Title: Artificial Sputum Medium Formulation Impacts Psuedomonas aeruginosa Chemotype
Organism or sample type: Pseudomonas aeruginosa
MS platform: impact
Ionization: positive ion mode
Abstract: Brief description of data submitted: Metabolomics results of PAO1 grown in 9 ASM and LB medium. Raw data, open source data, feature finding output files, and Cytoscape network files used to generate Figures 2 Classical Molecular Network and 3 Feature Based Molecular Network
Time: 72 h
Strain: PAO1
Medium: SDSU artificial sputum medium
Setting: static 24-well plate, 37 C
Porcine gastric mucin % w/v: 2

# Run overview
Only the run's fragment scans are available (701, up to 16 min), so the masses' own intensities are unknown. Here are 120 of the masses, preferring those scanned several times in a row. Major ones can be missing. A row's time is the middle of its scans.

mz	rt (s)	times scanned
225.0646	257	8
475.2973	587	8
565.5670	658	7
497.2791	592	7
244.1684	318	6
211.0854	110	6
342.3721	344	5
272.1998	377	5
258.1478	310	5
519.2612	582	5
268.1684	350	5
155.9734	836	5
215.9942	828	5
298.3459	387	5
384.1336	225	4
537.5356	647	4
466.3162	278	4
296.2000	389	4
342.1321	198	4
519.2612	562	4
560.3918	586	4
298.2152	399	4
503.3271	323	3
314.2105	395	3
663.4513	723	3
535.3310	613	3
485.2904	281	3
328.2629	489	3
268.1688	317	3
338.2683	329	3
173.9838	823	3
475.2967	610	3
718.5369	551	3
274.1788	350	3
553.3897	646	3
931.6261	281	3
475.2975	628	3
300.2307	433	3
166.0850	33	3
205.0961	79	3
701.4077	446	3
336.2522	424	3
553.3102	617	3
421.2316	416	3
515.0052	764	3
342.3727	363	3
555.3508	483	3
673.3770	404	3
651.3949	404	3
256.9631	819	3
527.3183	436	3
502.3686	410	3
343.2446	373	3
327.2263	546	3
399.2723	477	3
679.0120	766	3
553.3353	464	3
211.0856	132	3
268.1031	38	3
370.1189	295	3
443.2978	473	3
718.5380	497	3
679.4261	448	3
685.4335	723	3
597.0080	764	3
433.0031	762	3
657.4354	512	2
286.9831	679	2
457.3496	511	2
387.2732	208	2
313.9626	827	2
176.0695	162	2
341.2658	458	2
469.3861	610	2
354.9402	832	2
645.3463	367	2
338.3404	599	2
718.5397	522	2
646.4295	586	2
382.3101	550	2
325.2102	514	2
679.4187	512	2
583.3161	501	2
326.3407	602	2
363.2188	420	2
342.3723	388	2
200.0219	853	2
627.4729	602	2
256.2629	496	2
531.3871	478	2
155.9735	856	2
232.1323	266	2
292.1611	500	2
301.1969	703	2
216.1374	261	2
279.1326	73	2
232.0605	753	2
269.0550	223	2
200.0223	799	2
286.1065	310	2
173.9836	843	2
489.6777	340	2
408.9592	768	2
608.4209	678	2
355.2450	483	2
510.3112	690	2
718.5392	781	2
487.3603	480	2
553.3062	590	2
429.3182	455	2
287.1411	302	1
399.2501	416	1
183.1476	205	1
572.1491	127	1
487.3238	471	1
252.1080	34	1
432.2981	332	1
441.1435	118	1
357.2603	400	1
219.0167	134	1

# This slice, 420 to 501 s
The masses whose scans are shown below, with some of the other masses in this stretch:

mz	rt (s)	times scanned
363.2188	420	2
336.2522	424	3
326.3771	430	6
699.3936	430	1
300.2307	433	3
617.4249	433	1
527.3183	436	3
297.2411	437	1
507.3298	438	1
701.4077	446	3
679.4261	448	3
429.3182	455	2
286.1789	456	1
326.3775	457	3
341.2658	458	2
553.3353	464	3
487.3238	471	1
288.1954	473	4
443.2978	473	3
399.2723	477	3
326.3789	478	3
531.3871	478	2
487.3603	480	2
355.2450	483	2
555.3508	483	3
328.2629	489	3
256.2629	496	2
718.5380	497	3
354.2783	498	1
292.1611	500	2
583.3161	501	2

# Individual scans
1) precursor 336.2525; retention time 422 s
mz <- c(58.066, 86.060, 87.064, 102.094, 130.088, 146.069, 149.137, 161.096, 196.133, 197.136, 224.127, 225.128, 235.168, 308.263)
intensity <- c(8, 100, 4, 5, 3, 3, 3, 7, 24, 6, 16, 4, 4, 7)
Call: C20H34NO3+; most likely C20H33NO3 as [M+H]+. No structure assigned. This scan alone may not settle the call.
Assigned peaks: 86.060 C4H8NO+; 161.096 C11H13O+; 196.133 C11H18NO2+; 224.127 C12H18NO3+

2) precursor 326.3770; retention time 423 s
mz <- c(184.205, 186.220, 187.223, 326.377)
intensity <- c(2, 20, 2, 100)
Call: Likely Didecyl-dimethylammonium, CCCCCCCCCC[N+](C)(C)CCCCCCCCCC or a close isomer (C22H48N, [M]+). Likely class: Organonitrogen compounds.
Assigned peaks: 184.205 C12H26N+; 186.220 C12H28N+; 326.377 C22H48N+ precursor

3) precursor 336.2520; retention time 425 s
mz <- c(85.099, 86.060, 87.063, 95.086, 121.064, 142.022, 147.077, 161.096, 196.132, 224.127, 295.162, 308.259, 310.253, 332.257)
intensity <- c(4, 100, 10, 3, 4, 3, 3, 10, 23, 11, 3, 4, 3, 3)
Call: C20H34NO3+; most likely C20H33NO3 as [M+H]+. No structure assigned.
Ranked candidates for C20H33NO3 [M+H]+: CN(C=O)CCOCCOc1ccc(C(C)(C)CC(C)(C)C)cc1 (in silico) (0.15); something else (0.85)
Assigned peaks: 86.060 C4H8NO+; 121.064 C8H9O+; 161.096 C11H13O+; 196.132 C11H18NO2+; 224.127 C12H18NO3+

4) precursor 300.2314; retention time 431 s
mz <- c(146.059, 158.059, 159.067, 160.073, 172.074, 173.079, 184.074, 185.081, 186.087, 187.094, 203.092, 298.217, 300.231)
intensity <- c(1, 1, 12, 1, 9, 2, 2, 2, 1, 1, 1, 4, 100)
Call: Tentatively 2-Undecyl-4(1H)-quinolinone, CCCCCCCCCCCc1cc(=O)c2ccccc2[nH]1 or a related isomer (C20H29NO, [M+H]+). Likely class: Quinolines and derivatives.
Assigned peaks: 146.059 C9H8NO+; 158.059 C10H8NO+; 159.067 C10H9NO+•; 172.074 C11H10NO+; 300.231 C20H30NO+ precursor

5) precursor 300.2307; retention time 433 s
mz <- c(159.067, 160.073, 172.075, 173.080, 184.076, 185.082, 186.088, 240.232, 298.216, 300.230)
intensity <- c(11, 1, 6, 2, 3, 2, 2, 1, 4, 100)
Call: Tentatively 2-Undecyl-4(1H)-quinolinone, CCCCCCCCCCCc1cc(=O)c2ccccc2[nH]1 or a related isomer (C20H29NO, [M+H]+). Likely class: Quinolines and derivatives.
Assigned peaks: 159.067 C10H9NO+•; 172.075 C11H10NO+; 300.230 C20H30NO+ precursor

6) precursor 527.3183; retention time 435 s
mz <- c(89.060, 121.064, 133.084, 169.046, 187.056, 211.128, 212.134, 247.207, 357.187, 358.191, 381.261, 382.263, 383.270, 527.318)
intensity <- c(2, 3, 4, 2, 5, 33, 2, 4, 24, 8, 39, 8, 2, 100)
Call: Likely Rha-C10-C10, CCCCCCCC(CC(=O)O)OC(=O)CC(CCCCCCC)OC1OC(C)C(O)C(O)C1O or a close isomer (C26H48O9, [M+Na]+). Likely class: Fatty Acyls.
Assigned peaks: 89.060 C4H9O2+; 121.064 C8H9O+; 133.084 C6H13O3+; 169.046 C6H10NaO4+; 187.056 C6H12NaO5+; 211.128 C10H20NaO3+; 527.318 C26H48NaO9+ precursor

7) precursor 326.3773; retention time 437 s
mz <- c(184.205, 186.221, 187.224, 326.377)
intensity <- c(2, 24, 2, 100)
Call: Likely Didecyl-dimethylammonium, CCCCCCCCCC[N+](C)(C)CCCCCCCCCC or a close isomer (C22H48N, [M]+). Likely class: Organonitrogen compounds.
Assigned peaks: 184.205 C12H26N+; 186.221 C12H28N+; 326.377 C22H48N+ precursor

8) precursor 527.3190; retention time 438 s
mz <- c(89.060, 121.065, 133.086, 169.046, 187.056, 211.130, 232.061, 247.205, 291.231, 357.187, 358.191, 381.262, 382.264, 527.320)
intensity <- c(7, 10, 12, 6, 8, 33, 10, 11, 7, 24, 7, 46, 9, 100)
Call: Likely Rha-C10-C10, CCCCCCCC(CC(=O)O)OC(=O)CC(CCCCCCC)OC1OC(C)C(O)C(O)C1O or a close isomer (C26H48O9, [M+Na]+). Likely class: Fatty Acyls. This scan alone may not settle the call.
Assigned peaks: 89.060 C4H9O2+; 121.065 C8H9O+; 133.086 C6H13O3+; 169.046 C6H10NaO4+; 187.056 C6H12NaO5+; 211.130 C10H20NaO3+; 247.205 C17H27O+; 291.231 C19H31O2+; 381.262 C22H37O5+; 527.320 C26H48NaO9+ precursor

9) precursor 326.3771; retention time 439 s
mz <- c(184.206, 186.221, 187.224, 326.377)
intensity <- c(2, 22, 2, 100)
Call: Likely Didecyl-dimethylammonium, CCCCCCCCCC[N+](C)(C)CCCCCCCCCC or a close isomer (C22H48N, [M]+). Likely class: Organonitrogen compounds.
Assigned peaks: 184.206 C12H26N+; 186.221 C12H28N+; 326.377 C22H48N+ precursor

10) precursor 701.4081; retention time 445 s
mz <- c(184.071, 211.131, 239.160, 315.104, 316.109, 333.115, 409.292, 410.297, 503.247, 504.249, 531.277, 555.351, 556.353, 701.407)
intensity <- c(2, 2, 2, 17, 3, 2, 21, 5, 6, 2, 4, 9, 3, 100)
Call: Tentatively CCCCCCCCCC(CC(=O)O)OC(=O)CC(CCCCCCC)OC1OC(C)C(O)C(O)C1OC1OC(C)C(O)C(O)C1O or a related isomer (C34H62O13, [M+Na]+). Likely class: Fatty Acyls.
Ranked candidates for C34H62O13 [M+Na]+: CCCCCCCCCC(CC(=O)O)OC(=O)CC(CCCCCCC)OC1OC(C)C(O)C(O)C1OC1OC(C)C(O)C(O)C1O (0.38); something else (0.62)
Assigned peaks: 239.160 C12H24NaO3+; 503.247 C24H39O11+; 701.407 C34H62NaO13+ precursor

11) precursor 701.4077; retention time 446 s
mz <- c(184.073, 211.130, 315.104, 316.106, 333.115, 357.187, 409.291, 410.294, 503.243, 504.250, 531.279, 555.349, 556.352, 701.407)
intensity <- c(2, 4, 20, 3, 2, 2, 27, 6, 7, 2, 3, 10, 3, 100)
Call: Tentatively CCCCCCCCCC(CC(=O)O)OC(=O)CC(CCCCCCC)OC1OC(C)C(O)C(O)C1OC1OC(C)C(O)C(O)C1O or a related isomer (C34H62O13, [M+Na]+). Likely class: Fatty Acyls.
Ranked candidates for C34H62O13 [M+Na]+: CCCCCCCCCC(CC(=O)O)OC(=O)CC(CCCCCCC)OC1OC(C)C(O)C(O)C1OC1OC(C)C(O)C(O)C1O (0.38); something else (0.62)
Assigned peaks: 211.130 C10H20NaO3+; 531.279 C26H43O11+; 701.407 C34H62NaO13+ precursor

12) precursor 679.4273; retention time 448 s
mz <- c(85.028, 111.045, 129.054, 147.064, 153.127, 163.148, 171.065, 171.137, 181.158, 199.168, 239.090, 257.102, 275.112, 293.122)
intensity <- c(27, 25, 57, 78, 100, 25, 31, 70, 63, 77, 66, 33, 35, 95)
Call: Appears at about the same time as scan 10, and the two masses fit one molecule, C34H62O13, as [M+Na]+ there and [M+H]+ here. From this scan alone: Tentatively CCCCCCCCCC(CC(=O)OC(CCCCCCC)CC(=O)O)OC1OC(C)C(O)C(O)C1OC1OC(C)C(O)C(O)C1O or a related isomer (C34H62O13, [M+H]+). Likely class: Fatty Acyls.
Ranked candidates for C34H62O13 [M+H]+: CCCCCCCCCC(CC(=O)OC(CCCCCCC)CC(=O)O)OC1OC(C)C(O)C(O)C1OC1OC(C)C(O)C(O)C1O (0.18); CCCCCCCCCC(CC(=O)O)OC(=O)CC(CCCCCCC)OC1OC(C)C(O)C(O)C1OC1OC(C)C(O)C(O)C1O (0.14); something else (0.68)
Assigned peaks: 85.028 C4H5O2+; 129.054 C6H9O3+; 147.064 C6H11O4+; 153.127 C10H17O+; 163.148 C12H19+; 171.065 C8H11O4+; 171.137 C10H19O2+; 181.158 C12H21O+; 199.168 C12H23O2+; 239.090 C12H15O5+; 257.102 C12H17O6+; 275.112 C12H19O7+; 293.122 C12H21O8+

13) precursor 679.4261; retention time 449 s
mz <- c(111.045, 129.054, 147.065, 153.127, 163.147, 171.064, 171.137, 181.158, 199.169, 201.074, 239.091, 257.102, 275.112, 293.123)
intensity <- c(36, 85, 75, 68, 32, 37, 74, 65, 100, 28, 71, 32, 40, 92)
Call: Appears at about the same time as scan 10, and the two masses fit one molecule, C34H62O13, as [M+Na]+ there and [M+H]+ here. Going by this scan only: Tentatively CCCCCCCCCC(CC(=O)OC(CCCCCCC)CC(=O)O)OC1OC(C)C(O)C(O)C1OC1OC(C)C(O)C(O)C1O or a related isomer (C34H62O13, [M+H]+). Likely class: Fatty Acyls.
Ranked candidates for C34H62O13 [M+H]+: CCCCCCCCCC(CC(=O)OC(CCCCCCC)CC(=O)O)OC1OC(C)C(O)C(O)C1OC1OC(C)C(O)C(O)C1O (0.18); CCCCCCCCCC(CC(=O)O)OC(=O)CC(CCCCCCC)OC1OC(C)C(O)C(O)C1OC1OC(C)C(O)C(O)C1O (0.14); something else (0.68)
Assigned peaks: 129.054 C6H9O3+; 147.065 C6H11O4+; 153.127 C10H17O+; 163.147 C12H19+; 171.064 C8H11O4+; 171.137 C10H19O2+; 181.158 C12H21O+; 199.169 C12H23O2+; 201.074 C9H13O5+; 239.091 C12H15O5+; 257.102 C12H17O6+; 275.112 C12H19O7+; 293.123 C12H21O8+

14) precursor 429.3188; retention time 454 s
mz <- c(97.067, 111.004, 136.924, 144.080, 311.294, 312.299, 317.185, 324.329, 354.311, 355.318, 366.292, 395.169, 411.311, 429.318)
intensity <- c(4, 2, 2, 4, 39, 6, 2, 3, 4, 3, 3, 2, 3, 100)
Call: Best ion formula, uncertain: C24H45O6+.
Assigned peaks: 311.294 C20H39O2+; 355.318 C22H43O3+ (C2H2O3 lost); 429.318 C24H45O6+ precursor

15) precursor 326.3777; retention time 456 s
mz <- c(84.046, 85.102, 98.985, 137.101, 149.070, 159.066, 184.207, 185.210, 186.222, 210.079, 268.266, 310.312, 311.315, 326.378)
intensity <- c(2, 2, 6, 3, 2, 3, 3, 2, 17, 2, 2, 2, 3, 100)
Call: Tentatively Didecyl-dimethylammonium, CCCCCCCCCC[N+](C)(C)CCCCCCCCCC or a related isomer (C22H48N, [M]+).

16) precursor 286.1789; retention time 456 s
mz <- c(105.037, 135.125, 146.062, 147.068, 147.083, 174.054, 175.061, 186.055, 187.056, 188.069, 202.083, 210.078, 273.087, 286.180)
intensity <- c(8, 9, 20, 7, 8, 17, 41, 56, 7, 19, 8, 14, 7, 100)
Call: Ion formula C18H24NO2+; adduct and structure open. This scan alone may not settle the call.

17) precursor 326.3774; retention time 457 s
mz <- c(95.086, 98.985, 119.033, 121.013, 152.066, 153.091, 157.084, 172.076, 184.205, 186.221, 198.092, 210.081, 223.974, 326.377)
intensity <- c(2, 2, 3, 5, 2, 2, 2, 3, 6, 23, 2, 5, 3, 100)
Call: Likely Didecyl-dimethylammonium, CCCCCCCCCC[N+](C)(C)CCCCCCCCCC or a close isomer (C22H48N, [M]+). Likely class: Organonitrogen compounds.
Ranked candidates for C22H48N [M]+: Didecyl-dimethylammonium, CCCCCCCCCC[N+](C)(C)CCCCCCCCCC (0.33); something else (0.67)
Assigned peaks: 184.205 C12H26N+; 186.221 C12H28N+; 326.377 C22H48N+ precursor

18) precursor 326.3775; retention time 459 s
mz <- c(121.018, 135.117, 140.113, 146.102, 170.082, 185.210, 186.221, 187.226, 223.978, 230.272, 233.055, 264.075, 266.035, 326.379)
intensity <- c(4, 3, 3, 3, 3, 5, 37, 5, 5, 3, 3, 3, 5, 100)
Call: Tentatively Didecyl-dimethylammonium, CCCCCCCCCC[N+](C)(C)CCCCCCCCCC or a related isomer (C22H48N, [M]+). Likely class: Organonitrogen compounds.
Assigned peaks: 186.221 C12H28N+; 326.379 C22H48N+ precursor

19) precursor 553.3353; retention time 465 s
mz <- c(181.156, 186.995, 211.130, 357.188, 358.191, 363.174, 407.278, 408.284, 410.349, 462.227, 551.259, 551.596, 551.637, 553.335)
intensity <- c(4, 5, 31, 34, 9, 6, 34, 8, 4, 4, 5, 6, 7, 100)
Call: Best ion formula, uncertain: C30H49O9+.

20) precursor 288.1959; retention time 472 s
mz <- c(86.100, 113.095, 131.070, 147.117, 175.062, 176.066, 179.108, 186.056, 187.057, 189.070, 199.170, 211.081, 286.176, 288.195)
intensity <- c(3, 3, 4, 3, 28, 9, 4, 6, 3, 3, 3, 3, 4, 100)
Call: Ion formula C18H26NO2+; adduct and structure open. This scan alone may not settle the call.

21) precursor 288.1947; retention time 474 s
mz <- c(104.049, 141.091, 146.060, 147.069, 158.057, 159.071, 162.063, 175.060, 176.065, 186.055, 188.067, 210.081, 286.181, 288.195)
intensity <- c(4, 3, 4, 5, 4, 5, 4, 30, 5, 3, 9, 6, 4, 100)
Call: Ion formula C18H26NO2+; adduct and structure open. This scan alone may not settle the call.

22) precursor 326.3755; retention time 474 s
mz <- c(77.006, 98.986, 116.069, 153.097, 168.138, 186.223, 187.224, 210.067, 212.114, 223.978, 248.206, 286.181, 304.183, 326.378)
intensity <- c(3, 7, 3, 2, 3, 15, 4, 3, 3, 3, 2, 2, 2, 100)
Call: Best ion formula, uncertain: C22H48N+.

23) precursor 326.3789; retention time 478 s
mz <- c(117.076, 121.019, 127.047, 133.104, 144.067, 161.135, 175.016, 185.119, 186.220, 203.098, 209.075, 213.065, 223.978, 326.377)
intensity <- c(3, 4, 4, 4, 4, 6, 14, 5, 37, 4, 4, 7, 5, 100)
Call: Ion formula C22H48N+; adduct and structure open. This scan alone may not settle the call.

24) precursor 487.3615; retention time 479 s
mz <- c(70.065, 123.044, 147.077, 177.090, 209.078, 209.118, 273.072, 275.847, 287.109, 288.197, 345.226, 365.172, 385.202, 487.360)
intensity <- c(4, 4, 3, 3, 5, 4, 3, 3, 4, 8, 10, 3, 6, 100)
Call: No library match. No confident formula. Small ions: 123.044 C7H7O2+, 70.065 C4H8N+.

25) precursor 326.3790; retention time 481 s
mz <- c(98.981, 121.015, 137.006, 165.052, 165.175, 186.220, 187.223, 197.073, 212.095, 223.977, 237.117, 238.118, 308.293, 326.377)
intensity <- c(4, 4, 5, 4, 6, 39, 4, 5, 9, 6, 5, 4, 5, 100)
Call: Best ion formula, uncertain: C22H48N+. This scan alone may not settle the call.

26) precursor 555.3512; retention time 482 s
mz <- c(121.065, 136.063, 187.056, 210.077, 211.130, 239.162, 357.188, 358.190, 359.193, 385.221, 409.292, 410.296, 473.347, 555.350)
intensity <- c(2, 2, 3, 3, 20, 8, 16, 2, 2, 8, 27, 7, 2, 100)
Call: Tentatively CCCCCCCCCC(CC(=O)O)OC(=O)CC(CCCCCCC)OC1OC(C)C(O)C(O)C1O or a related isomer (C28H52O9, [M+Na]+).
Ranked candidates for C28H52O9 [M+Na]+: CCCCCCCCCC(CC(=O)O)OC(=O)CC(CCCCCCC)OC1OC(C)C(O)C(O)C1O (0.40); CCCCCCCCCC(CC(=O)OC(CCCCCCC)CC(=O)O)OC1OC(C)C(O)C(O)C1O (0.15); something else (0.45)
Assigned peaks: 121.065 C8H9O+; 187.056 C6H12NaO5+; 385.221 C20H33O7+; 473.347 C26H49O7+ (C2H3NaO2 lost); 555.350 C28H52NaO9+ precursor

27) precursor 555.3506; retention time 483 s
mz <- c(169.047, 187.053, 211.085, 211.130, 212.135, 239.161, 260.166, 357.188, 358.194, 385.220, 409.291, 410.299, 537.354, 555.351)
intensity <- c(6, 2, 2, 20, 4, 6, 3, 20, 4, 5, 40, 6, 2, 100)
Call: Tentatively CCCCCCCCCC(CC(=O)O)OC(=O)CC(CCCCCCC)OC1OC(C)C(O)C(O)C1O or a related isomer (C28H52O9, [M+Na]+). Likely class: Fatty Acyls.
Ranked candidates for C28H52O9 [M+Na]+: CCCCCCCCCC(CC(=O)O)OC(=O)CC(CCCCCCC)OC1OC(C)C(O)C(O)C1O (0.40); CCCCCCCCCC(CC(=O)OC(CCCCCCC)CC(=O)O)OC1OC(C)C(O)C(O)C1O (0.15); something else (0.45)
Assigned peaks: 169.047 C6H10NaO4+; 211.130 C10H20NaO3+; 409.291 C22H42NaO5+; 555.351 C28H52NaO9+ precursor

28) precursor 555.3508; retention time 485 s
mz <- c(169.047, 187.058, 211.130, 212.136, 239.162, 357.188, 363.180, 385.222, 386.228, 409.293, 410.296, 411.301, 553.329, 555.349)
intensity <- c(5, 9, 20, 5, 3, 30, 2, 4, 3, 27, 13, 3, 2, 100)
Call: Tentatively CCCCCCCCCC(CC(=O)O)OC(=O)CC(CCCCCCC)OC1OC(C)C(O)C(O)C1O or a related isomer (C28H52O9, [M+Na]+). Likely class: Fatty Acyls.
Ranked candidates for C28H52O9 [M+Na]+: CCCCCCCCCC(CC(=O)O)OC(=O)CC(CCCCCCC)OC1OC(C)C(O)C(O)C1O (0.40); CCCCCCCCCC(CC(=O)OC(CCCCCCC)CC(=O)O)OC1OC(C)C(O)C(O)C1O (0.15); something else (0.45)
Assigned peaks: 169.047 C6H10NaO4+; 187.058 C8H11O5+; 211.130 C10H20NaO3+; 239.162 C14H23O3+; 385.222 C20H33O7+; 555.349 C28H52NaO9+ precursor

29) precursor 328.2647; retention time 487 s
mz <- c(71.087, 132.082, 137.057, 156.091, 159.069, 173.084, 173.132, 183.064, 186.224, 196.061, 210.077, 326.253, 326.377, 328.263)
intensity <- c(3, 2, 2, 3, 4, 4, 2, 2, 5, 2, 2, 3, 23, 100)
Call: Best ion formula, uncertain: C22H34NO+. This scan alone may not settle the call.

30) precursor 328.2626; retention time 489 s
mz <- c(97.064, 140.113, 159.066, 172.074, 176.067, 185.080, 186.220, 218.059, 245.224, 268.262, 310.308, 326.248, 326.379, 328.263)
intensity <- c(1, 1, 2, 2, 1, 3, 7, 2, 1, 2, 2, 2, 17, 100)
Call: Best ion formula, uncertain: C22H34NO+. This scan alone may not settle the call.

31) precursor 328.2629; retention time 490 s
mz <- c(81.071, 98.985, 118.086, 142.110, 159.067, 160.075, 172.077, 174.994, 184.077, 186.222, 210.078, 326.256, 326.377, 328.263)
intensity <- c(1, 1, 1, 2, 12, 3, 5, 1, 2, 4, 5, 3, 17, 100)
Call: Best ion formula, uncertain: C22H34NO+. This scan alone may not settle the call.

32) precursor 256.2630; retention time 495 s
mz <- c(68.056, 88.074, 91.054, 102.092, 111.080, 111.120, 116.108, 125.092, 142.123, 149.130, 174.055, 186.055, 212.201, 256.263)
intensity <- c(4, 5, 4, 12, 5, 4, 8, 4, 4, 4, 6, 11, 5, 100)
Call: Best ion formula, uncertain: C16H34NO+.

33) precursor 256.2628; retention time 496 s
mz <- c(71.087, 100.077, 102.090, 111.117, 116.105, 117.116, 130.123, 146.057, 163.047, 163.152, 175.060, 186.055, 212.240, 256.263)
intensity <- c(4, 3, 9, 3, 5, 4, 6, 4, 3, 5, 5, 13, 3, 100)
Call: C16H34NO+; most likely C16H33NO as [M+H]+. No structure assigned.

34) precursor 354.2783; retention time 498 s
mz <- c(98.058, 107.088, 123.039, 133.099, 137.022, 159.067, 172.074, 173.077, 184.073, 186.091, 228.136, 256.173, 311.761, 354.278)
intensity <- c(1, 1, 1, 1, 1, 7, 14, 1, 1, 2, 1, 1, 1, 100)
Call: Best ion formula, uncertain: C24H36NO+. This scan alone may not settle the call.
Ranked candidates for C24H35NO [M+H]+: CCCCCC=CCCCCCCCCc1cc(=O)c2ccccc2[nH]1 (in silico) (0.06); 1-methyl-2-[(Z)-tetradec-4-enyl]quinolin-4-one, CCCCCCCCCC=CCCCc1cc(=O)c2ccccc2n1C (0.03); 1-ethyl-2-[(E)-tridec-1-enyl]quinolin-4-one, CCCCCCCCCCCC=Cc1cc(=O)c2ccccc2n1CC (0.03); something else (0.88)
Assigned peaks: 159.067 C10H9NO+•; 172.074 C11H10NO+; 186.091 C12H12NO+; 228.136 C15H18NO+; 354.278 C24H36NO+ precursor

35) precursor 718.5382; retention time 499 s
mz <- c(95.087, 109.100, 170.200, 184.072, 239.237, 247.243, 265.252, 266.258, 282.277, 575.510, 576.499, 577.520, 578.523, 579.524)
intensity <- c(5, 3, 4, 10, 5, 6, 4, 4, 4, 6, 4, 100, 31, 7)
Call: Ion formula C39H77NO8P+; adduct and structure open. This scan alone may not settle the call.

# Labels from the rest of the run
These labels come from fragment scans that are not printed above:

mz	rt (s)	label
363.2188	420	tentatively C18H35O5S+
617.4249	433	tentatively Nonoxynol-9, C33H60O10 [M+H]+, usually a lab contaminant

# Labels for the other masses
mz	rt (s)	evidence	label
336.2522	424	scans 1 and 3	probably C20H33NO3 [M+H]+
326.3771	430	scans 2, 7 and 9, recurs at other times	likely Didecyl-dimethylammonium or an isomer, C22H48N [M]+, usually a lab contaminant (perhaps background, or a peak's tail)
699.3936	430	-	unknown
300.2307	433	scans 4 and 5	tentatively 2-Undecyl-4(1H)-quinolinone or an isomer, C20H29NO [M+H]+
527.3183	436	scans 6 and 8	likely Rha-C10-C10 or an isomer, C26H48O9 [M+Na]+
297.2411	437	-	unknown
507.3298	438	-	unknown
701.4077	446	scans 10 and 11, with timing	tentatively CCCCCCCCCC(CC(=O)O)OC(=O)CC(CCCCCCC)OC1OC(C)C(O)C(O)C1OC1OC(C)C(O)C(O)C1O or an isomer, C34H62O13 [M+Na]+, though it may just be [M+Na]+ of the molecule that gives 679.4261 (C34H62O13)
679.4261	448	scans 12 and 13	tentatively CCCCCCCCCC(CC(=O)OC(CCCCCCC)CC(=O)O)OC1OC(C)C(O)C(O)C1OC1OC(C)C(O)C(O)C1O or an isomer, C34H62O13 [M+H]+
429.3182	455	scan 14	tentatively C24H45O6+
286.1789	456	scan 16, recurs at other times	probably C18H24NO2+ (perhaps background, or a peak's tail)
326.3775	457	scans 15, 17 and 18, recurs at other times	likely Didecyl-dimethylammonium or an isomer, C22H48N [M]+, usually a lab contaminant (perhaps background, or a peak's tail)
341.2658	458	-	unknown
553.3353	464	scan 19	tentatively C30H49O9+
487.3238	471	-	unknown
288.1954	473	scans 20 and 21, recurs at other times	probably C18H26NO2+ (perhaps background, or a peak's tail)
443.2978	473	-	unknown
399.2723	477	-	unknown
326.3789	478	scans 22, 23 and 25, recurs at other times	tentatively C22H48N+ (perhaps background, or a peak's tail)
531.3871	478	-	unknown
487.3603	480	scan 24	unknown
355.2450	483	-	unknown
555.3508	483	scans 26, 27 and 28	tentatively CCCCCCCCCC(CC(=O)O)OC(=O)CC(CCCCCCC)OC1OC(C)C(O)C(O)C1O or an isomer, C28H52O9 [M+Na]+
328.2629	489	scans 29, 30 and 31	tentatively C22H34NO+
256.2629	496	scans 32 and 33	probably C16H33NO [M+H]+
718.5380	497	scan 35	probably C39H77NO8P+
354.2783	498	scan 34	tentatively C24H36NO+
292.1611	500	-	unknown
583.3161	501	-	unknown